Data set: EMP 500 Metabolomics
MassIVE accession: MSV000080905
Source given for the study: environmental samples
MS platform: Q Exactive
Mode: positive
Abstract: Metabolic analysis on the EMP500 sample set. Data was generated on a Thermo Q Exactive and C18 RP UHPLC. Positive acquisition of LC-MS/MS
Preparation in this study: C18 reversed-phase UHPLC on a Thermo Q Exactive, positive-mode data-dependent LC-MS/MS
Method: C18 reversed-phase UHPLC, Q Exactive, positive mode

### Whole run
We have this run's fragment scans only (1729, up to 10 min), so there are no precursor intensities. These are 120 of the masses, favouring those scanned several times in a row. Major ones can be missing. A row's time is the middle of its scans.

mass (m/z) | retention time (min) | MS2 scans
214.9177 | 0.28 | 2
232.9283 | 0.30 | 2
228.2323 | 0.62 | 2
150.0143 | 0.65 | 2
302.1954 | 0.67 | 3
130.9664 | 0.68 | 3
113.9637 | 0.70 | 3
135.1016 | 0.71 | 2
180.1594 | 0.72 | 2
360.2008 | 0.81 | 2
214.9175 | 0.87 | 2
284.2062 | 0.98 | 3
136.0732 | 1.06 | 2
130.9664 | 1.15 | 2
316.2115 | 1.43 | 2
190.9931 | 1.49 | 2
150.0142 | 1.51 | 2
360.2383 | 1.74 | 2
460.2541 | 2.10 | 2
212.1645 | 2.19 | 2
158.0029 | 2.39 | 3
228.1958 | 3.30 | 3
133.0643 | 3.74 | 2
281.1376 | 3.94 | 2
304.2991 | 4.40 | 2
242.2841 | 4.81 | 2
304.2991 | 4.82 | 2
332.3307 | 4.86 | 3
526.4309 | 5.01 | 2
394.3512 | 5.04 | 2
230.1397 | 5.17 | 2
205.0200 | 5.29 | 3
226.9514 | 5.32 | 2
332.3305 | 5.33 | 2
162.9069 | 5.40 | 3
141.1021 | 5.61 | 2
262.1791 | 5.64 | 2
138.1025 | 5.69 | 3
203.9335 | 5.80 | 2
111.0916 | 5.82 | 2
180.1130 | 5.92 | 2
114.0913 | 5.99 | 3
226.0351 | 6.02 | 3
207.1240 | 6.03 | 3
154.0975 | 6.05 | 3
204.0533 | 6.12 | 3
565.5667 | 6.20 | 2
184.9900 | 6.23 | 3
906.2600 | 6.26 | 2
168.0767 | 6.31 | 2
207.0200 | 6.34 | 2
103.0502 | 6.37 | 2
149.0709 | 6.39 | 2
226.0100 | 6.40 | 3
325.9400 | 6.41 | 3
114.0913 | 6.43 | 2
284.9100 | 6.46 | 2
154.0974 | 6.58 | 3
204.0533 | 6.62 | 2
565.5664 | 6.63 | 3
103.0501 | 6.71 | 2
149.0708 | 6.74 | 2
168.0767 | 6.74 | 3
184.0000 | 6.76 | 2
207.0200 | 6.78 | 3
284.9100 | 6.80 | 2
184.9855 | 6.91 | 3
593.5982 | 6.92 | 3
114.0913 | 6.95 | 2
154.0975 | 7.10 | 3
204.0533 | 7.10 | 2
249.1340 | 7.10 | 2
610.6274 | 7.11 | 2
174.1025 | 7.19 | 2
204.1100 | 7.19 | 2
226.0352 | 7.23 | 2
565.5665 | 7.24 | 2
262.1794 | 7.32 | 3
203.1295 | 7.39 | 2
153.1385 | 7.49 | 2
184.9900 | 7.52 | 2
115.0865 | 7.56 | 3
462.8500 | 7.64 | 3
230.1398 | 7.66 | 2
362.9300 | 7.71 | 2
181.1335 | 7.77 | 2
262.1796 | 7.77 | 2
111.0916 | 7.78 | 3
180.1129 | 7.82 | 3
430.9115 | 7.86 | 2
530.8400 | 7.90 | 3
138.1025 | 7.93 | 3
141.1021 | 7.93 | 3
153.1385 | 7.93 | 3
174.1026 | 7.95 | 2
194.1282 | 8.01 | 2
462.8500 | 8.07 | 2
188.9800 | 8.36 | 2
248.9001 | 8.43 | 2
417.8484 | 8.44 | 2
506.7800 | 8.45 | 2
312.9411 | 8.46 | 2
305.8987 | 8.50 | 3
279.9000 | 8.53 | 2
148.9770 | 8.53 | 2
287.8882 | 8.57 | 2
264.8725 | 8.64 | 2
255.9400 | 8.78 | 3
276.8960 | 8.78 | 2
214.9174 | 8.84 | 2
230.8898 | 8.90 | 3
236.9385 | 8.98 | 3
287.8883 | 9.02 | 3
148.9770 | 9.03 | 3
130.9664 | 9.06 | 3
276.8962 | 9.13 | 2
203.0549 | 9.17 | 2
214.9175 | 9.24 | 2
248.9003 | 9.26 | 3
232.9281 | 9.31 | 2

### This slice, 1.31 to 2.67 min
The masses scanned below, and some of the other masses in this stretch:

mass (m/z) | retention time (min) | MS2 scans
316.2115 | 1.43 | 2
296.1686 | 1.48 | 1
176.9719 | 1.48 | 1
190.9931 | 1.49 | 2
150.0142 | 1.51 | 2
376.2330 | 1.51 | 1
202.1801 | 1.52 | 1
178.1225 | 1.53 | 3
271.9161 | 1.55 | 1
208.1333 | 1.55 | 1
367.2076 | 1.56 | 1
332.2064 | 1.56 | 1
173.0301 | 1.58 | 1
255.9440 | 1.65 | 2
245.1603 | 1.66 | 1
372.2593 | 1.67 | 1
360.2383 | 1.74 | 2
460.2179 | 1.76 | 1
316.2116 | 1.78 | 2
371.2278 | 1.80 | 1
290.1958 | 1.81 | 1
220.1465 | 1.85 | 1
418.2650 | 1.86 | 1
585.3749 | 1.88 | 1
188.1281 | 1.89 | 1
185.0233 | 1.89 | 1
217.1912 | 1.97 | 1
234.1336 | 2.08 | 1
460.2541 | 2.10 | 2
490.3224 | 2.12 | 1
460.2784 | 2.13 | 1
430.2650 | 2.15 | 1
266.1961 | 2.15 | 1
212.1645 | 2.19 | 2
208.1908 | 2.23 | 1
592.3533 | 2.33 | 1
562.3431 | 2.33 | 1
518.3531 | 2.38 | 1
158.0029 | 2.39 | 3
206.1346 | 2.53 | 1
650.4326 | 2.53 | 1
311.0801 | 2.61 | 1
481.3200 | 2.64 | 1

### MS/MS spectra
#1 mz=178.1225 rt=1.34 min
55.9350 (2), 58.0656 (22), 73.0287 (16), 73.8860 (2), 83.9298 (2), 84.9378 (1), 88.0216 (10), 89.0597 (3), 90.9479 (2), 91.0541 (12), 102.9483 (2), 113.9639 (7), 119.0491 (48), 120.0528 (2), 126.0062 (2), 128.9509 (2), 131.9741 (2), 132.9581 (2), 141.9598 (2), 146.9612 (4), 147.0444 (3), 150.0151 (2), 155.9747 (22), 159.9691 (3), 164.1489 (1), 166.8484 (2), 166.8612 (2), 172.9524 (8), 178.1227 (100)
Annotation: Tentatively trimethyl(phenacyl)azanium, C[N+](C)(C)CC(=O)c1ccccc1 (C11H16NO, [M]+). Estimated probability 0.55.
Assigned peaks:
- 178.1227 precursor
- 119.0491 C8H7O+ (C3H9N lost)
- 91.0541 C7H7+ (C4H9NO lost)
- 58.0656 C3H8N+ (C8H8O lost)
Structure candidates for C11H16NO [M]+, most likely first:
- trimethyl(phenacyl)azanium, C[N+](C)(C)CC(=O)c1ccccc1 (55%)
- something else (45%)

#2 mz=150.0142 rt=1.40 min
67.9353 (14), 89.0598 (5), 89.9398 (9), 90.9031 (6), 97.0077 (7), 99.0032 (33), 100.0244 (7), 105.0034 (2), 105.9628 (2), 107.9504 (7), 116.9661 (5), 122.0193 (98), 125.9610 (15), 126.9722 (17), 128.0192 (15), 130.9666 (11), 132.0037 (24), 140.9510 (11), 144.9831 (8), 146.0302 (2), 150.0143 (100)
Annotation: Likely inorganic or metal-containing ion. A better scan would help confirm this. Estimated probability 0.78.

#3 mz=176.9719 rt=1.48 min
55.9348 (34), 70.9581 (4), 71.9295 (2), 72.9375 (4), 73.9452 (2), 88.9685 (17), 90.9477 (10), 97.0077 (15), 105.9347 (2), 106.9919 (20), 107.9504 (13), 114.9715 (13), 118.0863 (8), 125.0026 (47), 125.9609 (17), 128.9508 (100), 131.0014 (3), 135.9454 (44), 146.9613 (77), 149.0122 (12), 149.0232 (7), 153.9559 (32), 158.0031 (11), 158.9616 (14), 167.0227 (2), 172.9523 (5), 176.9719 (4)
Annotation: Likely inorganic or metal-containing ion. Estimated probability 0.80.

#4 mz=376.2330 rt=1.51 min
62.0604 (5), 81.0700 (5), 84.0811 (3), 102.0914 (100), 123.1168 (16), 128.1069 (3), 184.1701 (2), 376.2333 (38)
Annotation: Tentative composition C18H34NO7+. Estimated probability 0.58.
Assigned peaks:
- 376.2333 precursor
- 123.1168 C9H15+
- 102.0914 C5H12NO+
- 81.0700 C6H9+
- 62.0604 C2H8NO+

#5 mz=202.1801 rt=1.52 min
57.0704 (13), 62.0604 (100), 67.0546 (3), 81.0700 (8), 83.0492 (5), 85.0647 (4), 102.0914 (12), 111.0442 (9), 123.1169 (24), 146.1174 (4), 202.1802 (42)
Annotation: Likely 4-Hydroxy-1-(2-hydroxyethyl)-2,2,6,6-tetramethylpiperidine, CC1(C)CC(O)CC(C)(C)N1CCO (C11H23NO2, [M+H]+). Estimated probability 0.85.
Assigned peaks:
- 202.1802 precursor
- 146.1174 C7H16NO2+ (C4H8 lost)
- 123.1169 C9H15+
- 102.0914 C5H12NO+ (C6H12O lost)
- 85.0647 C5H9O+ (C6H15NO lost)
- 83.0492 C5H7O+
- 81.0700 C6H9+
- 62.0604 C2H8NO+ (C9H16O lost)
- 57.0704 C4H9+ (C7H15NO2 lost)
Structure candidates for C11H23NO2 [M+H]+, most likely first:
- 4-Hydroxy-1-(2-hydroxyethyl)-2,2,6,6-tetramethylpiperidine, CC1(C)CC(O)CC(C)(C)N1CCO (85%)
- something else (15%)

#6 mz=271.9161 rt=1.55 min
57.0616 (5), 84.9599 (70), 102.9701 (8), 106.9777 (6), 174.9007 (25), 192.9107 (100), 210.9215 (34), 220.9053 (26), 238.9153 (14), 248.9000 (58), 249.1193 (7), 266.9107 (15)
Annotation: Likely inorganic or metal-containing ion. Estimated probability 0.80.

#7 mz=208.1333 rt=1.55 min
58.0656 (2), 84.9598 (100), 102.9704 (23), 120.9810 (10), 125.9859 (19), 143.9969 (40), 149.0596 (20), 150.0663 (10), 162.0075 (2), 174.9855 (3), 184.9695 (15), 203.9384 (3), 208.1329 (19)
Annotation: Tentative composition C12H18NO2+. Some main peaks are unassigned, so the spectrum may be mixed.

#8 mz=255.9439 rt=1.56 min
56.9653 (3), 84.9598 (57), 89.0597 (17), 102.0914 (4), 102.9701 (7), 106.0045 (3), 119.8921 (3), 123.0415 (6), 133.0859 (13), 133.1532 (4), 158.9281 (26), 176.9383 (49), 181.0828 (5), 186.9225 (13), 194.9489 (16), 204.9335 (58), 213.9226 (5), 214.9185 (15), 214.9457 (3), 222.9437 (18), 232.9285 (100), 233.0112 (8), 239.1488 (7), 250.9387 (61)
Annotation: Likely inorganic or metal-containing ion. Estimated probability 0.80.

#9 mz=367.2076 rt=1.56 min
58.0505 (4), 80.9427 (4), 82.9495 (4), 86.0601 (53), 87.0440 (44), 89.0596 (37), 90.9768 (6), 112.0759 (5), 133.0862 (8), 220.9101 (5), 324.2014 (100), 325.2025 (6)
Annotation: Tentative composition C15H31N2O8+. This ion alone may not settle the call. Estimated probability 0.73.
Assigned peaks:
- 324.2014 C14H30NO7+ (HNCO lost)
- 133.0862 C6H13O3+
- 112.0759 C6H10NO+
- 89.0596 C4H9O2+
- 87.0440 C4H7O2+
- 86.0601 C4H8NO+

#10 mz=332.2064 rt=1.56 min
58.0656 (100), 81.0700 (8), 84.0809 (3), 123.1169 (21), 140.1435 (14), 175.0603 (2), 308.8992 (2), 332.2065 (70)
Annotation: Tentative composition C16H30NO6+. A better scan would help confirm this. Estimated probability 0.80.
Assigned peaks:
- 332.2065 precursor
- 140.1435 C9H18N+ (C7H12O6 lost)
- 123.1169 C9H15+
- 81.0700 C6H9+
- 58.0656 C3H8N+

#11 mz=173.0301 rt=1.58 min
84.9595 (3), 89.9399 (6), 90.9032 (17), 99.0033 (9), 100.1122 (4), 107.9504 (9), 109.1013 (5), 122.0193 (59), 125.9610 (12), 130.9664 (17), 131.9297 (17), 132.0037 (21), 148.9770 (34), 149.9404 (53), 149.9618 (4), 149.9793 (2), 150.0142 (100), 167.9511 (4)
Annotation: Likely inorganic or metal-containing ion. A better scan would help confirm this. Estimated probability 0.78.

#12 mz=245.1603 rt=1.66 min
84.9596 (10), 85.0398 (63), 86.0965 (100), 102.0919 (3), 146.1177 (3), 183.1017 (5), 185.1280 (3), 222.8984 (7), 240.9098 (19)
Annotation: Fragments with one fitting formula: 86.0965 C5H12N+, 85.0398 C3H5N2O+. Tentative formulas, best first: C10H21N4O3+, score 0.34.

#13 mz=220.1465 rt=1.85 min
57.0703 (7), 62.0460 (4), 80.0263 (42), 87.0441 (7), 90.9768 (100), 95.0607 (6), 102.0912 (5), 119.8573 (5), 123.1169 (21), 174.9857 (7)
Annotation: Fragments with one fitting formula: 123.1169 C9H15+, 95.0607 C5H7N2+, 57.0703 C4H9+.

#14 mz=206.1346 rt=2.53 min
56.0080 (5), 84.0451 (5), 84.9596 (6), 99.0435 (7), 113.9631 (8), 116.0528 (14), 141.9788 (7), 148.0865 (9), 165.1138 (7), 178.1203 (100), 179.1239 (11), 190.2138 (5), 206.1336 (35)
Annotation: Composition C10H18N2NaO+; not identified further. What was isolated is the M+1 isotope of that ion. Estimated probability 0.91.

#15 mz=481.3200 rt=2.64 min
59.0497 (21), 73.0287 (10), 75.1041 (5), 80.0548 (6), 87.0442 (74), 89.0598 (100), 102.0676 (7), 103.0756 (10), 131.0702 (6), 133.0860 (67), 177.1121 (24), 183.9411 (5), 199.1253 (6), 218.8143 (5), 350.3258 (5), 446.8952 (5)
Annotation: Fragments with one fitting formula: 89.0598 C4H9O2+, 87.0442 C4H7O2+, 73.0287 C3H5O2+, 59.0497 C3H7O+.

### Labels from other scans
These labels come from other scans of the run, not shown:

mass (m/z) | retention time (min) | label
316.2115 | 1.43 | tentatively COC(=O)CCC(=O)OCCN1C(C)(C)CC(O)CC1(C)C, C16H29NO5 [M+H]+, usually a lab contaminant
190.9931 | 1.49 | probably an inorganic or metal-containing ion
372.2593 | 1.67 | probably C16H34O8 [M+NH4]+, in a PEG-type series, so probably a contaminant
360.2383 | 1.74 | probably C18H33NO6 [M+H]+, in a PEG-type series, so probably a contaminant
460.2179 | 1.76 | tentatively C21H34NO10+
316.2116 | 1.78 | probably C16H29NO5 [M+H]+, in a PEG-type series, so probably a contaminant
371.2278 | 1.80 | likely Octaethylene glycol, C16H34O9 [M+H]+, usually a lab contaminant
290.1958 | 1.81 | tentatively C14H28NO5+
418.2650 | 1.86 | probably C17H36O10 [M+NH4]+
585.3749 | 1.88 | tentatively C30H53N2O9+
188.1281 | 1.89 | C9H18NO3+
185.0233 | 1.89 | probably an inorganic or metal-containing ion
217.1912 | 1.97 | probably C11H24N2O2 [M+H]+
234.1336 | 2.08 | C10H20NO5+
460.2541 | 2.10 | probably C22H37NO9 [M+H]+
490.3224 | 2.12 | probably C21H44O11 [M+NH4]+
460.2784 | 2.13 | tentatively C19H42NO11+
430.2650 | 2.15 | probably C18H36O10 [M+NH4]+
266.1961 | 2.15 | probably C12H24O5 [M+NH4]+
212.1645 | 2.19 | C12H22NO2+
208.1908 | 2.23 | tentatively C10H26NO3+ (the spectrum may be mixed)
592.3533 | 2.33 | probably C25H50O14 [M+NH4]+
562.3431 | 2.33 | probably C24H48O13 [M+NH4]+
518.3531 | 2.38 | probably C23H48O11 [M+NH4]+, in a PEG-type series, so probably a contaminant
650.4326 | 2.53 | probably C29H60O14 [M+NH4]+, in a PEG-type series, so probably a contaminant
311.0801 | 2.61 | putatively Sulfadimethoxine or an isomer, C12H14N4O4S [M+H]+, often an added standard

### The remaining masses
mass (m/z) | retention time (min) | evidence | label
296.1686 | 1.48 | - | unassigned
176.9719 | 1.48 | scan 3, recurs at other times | probably an inorganic or metal-containing ion (perhaps background, or a peak's tail)
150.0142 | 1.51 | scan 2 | probably an inorganic or metal-containing ion
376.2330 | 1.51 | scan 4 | tentatively C18H34NO7+
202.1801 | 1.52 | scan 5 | likely 4-Hydroxy-1-(2-hydroxyethyl)-2,2,6,6-tetramethylpiperidine, C11H23NO2 [M+H]+, usually a lab contaminant
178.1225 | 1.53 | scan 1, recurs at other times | tentatively trimethyl(phenacyl)azanium, C11H16NO [M]+ (perhaps background, or a peak's tail)
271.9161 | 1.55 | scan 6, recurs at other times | probably an inorganic or metal-containing ion (perhaps background, or a peak's tail)
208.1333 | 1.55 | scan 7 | tentatively C12H18NO2+ (the spectrum may be mixed)
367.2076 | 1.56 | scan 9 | tentatively C15H31N2O8+
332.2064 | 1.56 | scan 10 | tentatively C16H30NO6+
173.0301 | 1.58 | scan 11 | probably an inorganic or metal-containing ion
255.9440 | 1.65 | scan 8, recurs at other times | probably an inorganic or metal-containing ion (perhaps background, or a peak's tail)
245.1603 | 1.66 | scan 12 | unassigned
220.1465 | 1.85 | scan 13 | unassigned
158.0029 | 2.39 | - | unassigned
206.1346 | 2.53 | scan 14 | perhaps an isotope peak of C10H18N2NaO+
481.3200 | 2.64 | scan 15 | unassigned